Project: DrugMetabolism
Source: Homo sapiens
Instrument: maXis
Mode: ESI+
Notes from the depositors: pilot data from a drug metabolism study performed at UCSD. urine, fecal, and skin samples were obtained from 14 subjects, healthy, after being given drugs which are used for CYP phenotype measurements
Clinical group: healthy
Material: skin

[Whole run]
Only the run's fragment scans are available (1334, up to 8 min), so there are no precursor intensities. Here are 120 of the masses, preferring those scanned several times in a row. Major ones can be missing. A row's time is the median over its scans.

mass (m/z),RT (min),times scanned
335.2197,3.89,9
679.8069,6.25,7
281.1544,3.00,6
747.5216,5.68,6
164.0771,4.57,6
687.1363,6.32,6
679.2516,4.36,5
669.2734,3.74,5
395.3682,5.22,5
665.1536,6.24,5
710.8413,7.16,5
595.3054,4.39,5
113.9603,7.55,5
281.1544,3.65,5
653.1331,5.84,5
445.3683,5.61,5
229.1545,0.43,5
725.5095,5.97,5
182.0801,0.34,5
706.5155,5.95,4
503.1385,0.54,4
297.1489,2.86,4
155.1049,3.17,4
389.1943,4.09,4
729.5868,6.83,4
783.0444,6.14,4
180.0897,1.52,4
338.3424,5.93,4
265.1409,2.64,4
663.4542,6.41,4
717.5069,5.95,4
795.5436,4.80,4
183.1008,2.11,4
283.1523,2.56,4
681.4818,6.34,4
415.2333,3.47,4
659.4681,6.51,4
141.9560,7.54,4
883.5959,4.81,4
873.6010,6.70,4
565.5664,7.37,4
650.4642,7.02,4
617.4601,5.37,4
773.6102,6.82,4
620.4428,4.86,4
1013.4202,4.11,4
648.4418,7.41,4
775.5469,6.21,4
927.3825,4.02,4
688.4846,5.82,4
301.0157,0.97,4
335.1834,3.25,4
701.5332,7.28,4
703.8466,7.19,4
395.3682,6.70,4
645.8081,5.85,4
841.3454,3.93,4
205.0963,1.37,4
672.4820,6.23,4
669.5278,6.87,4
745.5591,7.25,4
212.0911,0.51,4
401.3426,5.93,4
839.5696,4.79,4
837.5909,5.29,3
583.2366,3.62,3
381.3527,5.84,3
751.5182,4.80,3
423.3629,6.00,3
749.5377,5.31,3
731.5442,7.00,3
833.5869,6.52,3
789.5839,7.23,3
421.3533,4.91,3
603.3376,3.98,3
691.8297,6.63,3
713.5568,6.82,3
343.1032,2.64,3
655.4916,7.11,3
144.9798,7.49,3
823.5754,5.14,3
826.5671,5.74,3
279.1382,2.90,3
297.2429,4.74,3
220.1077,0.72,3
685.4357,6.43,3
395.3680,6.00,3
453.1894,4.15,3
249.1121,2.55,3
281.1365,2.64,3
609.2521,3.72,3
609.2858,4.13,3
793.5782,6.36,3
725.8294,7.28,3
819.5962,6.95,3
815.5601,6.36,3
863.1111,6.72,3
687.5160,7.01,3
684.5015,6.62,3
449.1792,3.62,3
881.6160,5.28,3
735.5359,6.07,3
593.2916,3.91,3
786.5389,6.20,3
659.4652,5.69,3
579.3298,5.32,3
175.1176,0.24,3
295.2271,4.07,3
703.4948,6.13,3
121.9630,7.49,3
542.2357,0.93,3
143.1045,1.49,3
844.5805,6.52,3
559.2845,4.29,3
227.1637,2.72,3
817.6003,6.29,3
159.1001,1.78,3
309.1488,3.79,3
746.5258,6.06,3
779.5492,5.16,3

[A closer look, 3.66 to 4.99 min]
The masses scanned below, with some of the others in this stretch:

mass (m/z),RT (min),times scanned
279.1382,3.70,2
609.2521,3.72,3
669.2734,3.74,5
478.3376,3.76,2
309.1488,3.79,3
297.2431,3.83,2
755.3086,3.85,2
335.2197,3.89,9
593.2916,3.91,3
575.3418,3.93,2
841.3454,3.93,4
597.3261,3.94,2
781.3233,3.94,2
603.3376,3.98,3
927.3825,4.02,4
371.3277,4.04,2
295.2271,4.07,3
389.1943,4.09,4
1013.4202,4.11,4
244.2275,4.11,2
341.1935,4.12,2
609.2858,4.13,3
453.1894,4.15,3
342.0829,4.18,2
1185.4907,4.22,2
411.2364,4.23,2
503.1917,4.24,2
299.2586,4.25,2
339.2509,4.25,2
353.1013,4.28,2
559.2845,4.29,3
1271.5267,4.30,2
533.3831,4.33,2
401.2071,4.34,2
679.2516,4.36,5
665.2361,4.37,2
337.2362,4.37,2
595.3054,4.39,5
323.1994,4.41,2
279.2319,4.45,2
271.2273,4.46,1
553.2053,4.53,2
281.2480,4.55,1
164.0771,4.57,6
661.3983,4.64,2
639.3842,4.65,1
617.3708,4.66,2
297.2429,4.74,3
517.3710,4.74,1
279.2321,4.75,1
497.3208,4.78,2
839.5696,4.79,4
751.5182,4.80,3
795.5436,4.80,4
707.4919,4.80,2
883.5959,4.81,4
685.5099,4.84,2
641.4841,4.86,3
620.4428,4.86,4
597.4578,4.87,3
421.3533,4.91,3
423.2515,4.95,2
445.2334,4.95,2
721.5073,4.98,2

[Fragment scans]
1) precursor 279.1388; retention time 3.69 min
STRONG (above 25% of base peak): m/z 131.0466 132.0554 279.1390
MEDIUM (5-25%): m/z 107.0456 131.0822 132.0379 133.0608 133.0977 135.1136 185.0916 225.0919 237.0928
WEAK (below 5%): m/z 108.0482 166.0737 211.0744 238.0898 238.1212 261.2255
Composition C19H19O2+; not identified further. A better scan would help confirm this.

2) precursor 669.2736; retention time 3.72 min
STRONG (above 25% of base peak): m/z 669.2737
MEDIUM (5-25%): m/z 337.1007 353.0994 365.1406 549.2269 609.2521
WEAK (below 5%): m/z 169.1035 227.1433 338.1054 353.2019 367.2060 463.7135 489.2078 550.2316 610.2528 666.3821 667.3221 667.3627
Neutral losses: C2H4O2 to 609.2521, C6H12O6 to 489.2078.

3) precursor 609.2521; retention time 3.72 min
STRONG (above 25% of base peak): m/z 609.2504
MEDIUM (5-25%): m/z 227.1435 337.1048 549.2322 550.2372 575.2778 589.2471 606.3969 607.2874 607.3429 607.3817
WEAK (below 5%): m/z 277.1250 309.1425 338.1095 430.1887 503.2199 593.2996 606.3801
Tentative composition C28H42NaO13+. A better scan would help confirm this.

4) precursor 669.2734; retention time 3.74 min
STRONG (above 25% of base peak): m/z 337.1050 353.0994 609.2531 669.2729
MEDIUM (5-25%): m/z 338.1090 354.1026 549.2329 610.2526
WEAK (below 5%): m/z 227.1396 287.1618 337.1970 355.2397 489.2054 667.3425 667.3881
Tentative composition C30H46NaO15+.

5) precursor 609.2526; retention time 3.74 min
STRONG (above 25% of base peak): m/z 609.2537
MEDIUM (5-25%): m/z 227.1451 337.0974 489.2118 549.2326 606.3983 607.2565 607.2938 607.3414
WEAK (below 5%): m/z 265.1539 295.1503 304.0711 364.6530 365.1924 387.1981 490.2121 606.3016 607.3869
Tentative composition C28H42NaO13+. A better scan would help confirm this.
Candidates for C28H42O13 [M+Na]+, with the chance of each: Taxumairol O, CC(=O)OC1CC2(O)C(O)C3C(O)(CO)C(O)CC(OC(C)=O)C3(C)C(OC(C)=O)C(OC(C)=O)C(=C1C)C2(C)C 10%; not listed 90%

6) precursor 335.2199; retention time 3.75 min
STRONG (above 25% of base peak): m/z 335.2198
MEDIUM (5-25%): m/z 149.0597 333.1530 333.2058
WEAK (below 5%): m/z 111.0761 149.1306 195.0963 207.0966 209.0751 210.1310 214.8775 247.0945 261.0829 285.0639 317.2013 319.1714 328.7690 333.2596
Tentative composition C20H31O4+. A better scan would help confirm this.

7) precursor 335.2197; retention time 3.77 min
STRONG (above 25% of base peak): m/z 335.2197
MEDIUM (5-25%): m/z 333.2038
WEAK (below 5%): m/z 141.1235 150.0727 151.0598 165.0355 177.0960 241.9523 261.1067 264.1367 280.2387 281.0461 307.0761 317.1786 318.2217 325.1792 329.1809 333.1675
Tentative composition C20H31O4+. A better scan would help confirm this.

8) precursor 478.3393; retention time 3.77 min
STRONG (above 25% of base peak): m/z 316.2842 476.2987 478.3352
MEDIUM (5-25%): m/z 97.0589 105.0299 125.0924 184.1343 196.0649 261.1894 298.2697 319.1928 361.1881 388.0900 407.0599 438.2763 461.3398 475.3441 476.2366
Tentative composition C24H48NO8+. A better scan would help confirm this.

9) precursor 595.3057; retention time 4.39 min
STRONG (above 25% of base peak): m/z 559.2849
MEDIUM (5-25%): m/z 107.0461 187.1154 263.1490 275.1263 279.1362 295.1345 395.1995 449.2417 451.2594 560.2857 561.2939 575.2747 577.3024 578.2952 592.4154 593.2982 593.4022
Likely formula C38H42O6 ([M+H]+, ion C38H43O6+). A better scan would help confirm this.

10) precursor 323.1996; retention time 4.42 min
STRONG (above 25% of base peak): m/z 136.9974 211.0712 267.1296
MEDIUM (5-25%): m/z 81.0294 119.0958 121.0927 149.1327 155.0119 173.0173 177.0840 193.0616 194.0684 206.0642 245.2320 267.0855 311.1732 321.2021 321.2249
Tentative composition C15H32O5P+. A better scan would help confirm this. Much of the strong signal is not assigned to this ion.

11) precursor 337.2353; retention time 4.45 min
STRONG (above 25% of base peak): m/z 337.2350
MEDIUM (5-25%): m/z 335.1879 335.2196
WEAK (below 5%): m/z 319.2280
Tentative composition C20H33O4+.

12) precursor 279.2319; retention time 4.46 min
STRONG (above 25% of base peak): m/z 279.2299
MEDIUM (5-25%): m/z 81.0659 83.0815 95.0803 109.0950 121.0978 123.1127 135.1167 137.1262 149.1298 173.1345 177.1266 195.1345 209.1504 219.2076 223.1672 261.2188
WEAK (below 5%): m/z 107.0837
Composition C18H31O2+; not identified further.

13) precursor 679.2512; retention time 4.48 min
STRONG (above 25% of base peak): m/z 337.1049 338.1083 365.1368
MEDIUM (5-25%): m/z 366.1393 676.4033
Candidate ion formulas, none certain: C40H39O10+ 0.17.

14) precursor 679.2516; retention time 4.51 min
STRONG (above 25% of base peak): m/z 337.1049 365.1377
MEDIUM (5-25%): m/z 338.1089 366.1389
Tentative composition C38H40NaO10+. This ion alone may not settle the call.

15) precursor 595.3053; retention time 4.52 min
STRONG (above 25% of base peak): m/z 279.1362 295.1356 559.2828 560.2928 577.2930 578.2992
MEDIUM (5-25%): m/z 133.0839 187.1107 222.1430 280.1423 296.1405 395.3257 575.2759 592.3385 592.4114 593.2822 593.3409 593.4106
Tentative composition C38H43O6+.

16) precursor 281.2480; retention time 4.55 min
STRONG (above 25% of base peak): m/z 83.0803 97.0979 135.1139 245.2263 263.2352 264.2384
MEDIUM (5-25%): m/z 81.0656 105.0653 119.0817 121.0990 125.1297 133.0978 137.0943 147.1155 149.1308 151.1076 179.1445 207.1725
Composition C18H33O2+; not identified further. A better scan would help confirm this.

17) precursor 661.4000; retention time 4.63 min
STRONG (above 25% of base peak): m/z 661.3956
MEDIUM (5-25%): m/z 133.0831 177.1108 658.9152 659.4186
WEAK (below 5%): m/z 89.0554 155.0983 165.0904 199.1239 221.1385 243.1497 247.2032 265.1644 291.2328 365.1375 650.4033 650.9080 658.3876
Tentative composition C30H61O15+.

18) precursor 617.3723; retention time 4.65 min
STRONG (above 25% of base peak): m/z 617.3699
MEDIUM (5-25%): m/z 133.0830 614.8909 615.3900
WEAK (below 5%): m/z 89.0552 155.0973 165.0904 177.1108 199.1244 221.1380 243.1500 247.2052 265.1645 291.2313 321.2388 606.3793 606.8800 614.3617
Tentative composition C28H57O14+. A better scan would help confirm this.

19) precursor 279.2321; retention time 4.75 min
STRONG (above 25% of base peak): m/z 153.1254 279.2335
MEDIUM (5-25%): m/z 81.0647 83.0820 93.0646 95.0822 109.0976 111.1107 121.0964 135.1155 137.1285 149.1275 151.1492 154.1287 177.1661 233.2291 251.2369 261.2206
Peaks explained: 261.2206 C18H29O+, 251.2369 C17H31O+, 153.1254 C10H17O+, 135.1155 C10H15+. Tentatively the lipid FA 18:2;O (C18H32O3, [M+H-H2O]+).

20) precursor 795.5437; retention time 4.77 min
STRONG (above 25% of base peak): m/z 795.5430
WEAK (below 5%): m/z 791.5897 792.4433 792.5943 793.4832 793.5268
Tentative composition C39H80NaO14+. This ion alone may not settle the call.

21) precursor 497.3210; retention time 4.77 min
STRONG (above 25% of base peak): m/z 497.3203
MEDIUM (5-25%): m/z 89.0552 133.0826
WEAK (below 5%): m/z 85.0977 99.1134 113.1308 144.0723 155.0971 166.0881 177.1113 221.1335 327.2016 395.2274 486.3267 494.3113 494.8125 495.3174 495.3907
Small ions: 113.1308 C8H17+.

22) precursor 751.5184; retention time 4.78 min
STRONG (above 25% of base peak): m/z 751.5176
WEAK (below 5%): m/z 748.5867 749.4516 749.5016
Composition C37H76NaO13+; not identified further. This ion alone may not settle the call.

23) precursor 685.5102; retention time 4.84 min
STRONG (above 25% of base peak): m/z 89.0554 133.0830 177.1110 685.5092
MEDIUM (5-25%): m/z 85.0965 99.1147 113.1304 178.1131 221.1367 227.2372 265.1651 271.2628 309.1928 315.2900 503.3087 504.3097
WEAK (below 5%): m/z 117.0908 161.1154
Fragments: 315.2900 C19H39O3+, 271.2628 C17H35O2+, 221.1367 C10H21O5+, 177.1110 C8H17O4+. Composition C35H73O12+; not identified further.

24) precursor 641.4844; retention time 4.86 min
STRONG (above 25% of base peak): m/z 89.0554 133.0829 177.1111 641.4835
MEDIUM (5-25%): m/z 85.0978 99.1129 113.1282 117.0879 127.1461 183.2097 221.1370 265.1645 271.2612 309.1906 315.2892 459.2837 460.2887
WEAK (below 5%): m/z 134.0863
Tentative composition C33H69O11+. A better scan would help confirm this.

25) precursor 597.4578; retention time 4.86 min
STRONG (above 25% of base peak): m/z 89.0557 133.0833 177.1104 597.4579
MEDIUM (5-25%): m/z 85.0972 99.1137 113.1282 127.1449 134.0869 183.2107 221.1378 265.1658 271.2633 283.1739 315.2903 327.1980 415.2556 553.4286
Likely formula C31H64O10 ([M+H]+, ion C31H65O10+).

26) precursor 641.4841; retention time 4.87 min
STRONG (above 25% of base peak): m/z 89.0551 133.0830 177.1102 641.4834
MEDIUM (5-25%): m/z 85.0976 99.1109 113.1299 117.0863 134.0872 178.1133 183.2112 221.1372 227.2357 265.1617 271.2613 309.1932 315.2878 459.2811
Tentative composition C33H69O11+. A better scan would help confirm this.

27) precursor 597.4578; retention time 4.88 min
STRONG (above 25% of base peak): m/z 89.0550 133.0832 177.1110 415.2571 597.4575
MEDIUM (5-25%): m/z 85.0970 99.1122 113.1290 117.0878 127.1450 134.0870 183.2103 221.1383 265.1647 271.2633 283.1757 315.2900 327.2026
Likely formula C31H64O10 ([M+H]+, ion C31H65O10+).

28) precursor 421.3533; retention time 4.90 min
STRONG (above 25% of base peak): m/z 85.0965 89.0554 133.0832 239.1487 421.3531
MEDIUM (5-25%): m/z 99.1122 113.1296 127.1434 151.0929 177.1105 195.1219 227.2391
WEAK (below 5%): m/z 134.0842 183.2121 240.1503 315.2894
Composition C23H49O6+; not identified further. A better scan would help confirm this.

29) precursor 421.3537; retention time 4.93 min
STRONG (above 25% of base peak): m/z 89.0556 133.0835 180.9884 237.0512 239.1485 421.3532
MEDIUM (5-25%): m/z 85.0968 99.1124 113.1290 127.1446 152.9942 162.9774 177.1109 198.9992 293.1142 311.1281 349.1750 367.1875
Composition C23H49O6+; not identified further. A better scan would help confirm this. Much of the strong signal is not assigned to this ion.

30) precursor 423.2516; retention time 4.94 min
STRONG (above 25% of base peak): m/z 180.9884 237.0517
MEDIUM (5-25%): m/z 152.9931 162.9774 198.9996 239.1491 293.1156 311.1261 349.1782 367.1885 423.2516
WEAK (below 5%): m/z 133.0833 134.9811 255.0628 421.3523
Assigned ions: 237.0517 C8H14O6P+, 180.9884 C4H6O6P+. [M+H]+ of C20H39O7P, probably dibutyl 2-dibutoxyphosphorylbutanedioate, CCCCOC(=O)CC(C(=O)OCCCC)P(=O)(OCCCC)OCCCC.
Candidates for C20H39O7P [M+H]+, with the chance of each: dibutyl 2-dibutoxyphosphorylbutanedioate, CCCCOC(=O)CC(C(=O)OCCCC)P(=O)(OCCCC)OCCCC 76%; not listed 24%

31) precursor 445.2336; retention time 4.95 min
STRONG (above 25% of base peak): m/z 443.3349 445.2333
Appears at about the same time as scan 30, and together they fit one molecule, C20H39O7P, as [M+H]+ there and [M+Na]+ here. The ion is then C20H39NaO7P+.

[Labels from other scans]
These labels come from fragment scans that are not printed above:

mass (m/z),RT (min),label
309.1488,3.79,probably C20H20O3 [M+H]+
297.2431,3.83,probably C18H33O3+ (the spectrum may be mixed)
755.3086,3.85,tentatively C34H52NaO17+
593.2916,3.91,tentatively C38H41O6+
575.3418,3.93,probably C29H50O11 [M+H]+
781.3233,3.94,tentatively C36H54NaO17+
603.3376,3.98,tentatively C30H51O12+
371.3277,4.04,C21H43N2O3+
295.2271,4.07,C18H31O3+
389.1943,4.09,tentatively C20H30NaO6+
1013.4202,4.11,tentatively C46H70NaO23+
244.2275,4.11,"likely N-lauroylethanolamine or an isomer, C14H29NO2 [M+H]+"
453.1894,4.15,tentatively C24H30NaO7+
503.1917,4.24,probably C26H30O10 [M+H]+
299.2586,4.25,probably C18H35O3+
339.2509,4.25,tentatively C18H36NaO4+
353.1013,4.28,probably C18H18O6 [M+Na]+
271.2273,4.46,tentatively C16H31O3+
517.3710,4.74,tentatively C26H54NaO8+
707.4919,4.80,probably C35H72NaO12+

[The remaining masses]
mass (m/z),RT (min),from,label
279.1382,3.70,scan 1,probably C19H19O2+
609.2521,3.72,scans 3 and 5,tentatively C28H42NaO13+
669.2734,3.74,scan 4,tentatively C30H46NaO15+
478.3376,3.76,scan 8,tentatively C24H48NO8+
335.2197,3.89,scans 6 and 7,tentatively C20H31O4+
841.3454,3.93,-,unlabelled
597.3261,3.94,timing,probably [M+Na]+ of the molecule that gives 575.3418 (C29H50O11)
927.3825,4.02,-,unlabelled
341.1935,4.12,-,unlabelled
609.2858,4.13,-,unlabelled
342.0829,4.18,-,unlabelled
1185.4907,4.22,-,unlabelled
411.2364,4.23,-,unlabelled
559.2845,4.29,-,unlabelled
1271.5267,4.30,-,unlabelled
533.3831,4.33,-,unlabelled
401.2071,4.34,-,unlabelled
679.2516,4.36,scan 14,tentatively C38H40NaO10+
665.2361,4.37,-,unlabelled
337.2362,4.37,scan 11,tentatively C20H33O4+
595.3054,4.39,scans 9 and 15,probably C38H42O6 [M+H]+
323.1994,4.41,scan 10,tentatively C15H32O5P+ (the spectrum may be mixed)
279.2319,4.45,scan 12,probably C18H31O2+
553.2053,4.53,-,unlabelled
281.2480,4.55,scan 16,probably C18H33O2+
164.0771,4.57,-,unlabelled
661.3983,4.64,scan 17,"tentatively C30H61O15+, in a PEG-type series, so probably a contaminant"
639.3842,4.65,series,"likely a PEG-type polymer or detergent, in a series with steps of C2H4O"
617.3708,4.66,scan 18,"tentatively C28H57O14+, in a PEG-type series, so probably a contaminant"
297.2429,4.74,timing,probably [M+H]+ of the molecule that gives 279.2321 (tentatively FA 18:2;O)
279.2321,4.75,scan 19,"tentatively FA 18:2;O, C18H32O3 [M+H-H2O]+"
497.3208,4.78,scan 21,unlabelled
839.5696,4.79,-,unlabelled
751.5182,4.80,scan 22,probably C37H76NaO13+
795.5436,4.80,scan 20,tentatively C39H80NaO14+
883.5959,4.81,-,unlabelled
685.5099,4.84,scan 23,C35H73O12+
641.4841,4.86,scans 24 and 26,tentatively C33H69O11+
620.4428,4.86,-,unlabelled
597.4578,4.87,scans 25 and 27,probably C31H64O10 [M+H]+
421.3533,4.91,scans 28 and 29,probably C23H49O6+
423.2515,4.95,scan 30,"likely dibutyl 2-dibutoxyphosphorylbutanedioate, C20H39O7P [M+H]+, usually a lab contaminant"
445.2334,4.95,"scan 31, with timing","probably [M+Na]+ of the molecule that gives 423.2515 (likely dibutyl 2-dibutoxyphosphorylbutanedioate), usually a lab contaminant"
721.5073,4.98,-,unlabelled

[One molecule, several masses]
- At 3.93 min, 2 masses probably come from one molecule, C29H50O11: 575.3418 [M+H]+ and 597.3261 [M+Na]+.
- At 4.75 min, 2 masses probably come from one molecule, tentatively FA 18:2;O (C18H32O3): 279.2321 [M+H-H2O]+ and 297.2429 [M+H]+.
- At 4.95 min, 2 masses probably come from one molecule, likely dibutyl 2-dibutoxyphosphorylbutanedioate (C20H39O7P), usually a lab contaminant: 423.2515 [M+H]+ and 445.2334 [M+Na]+.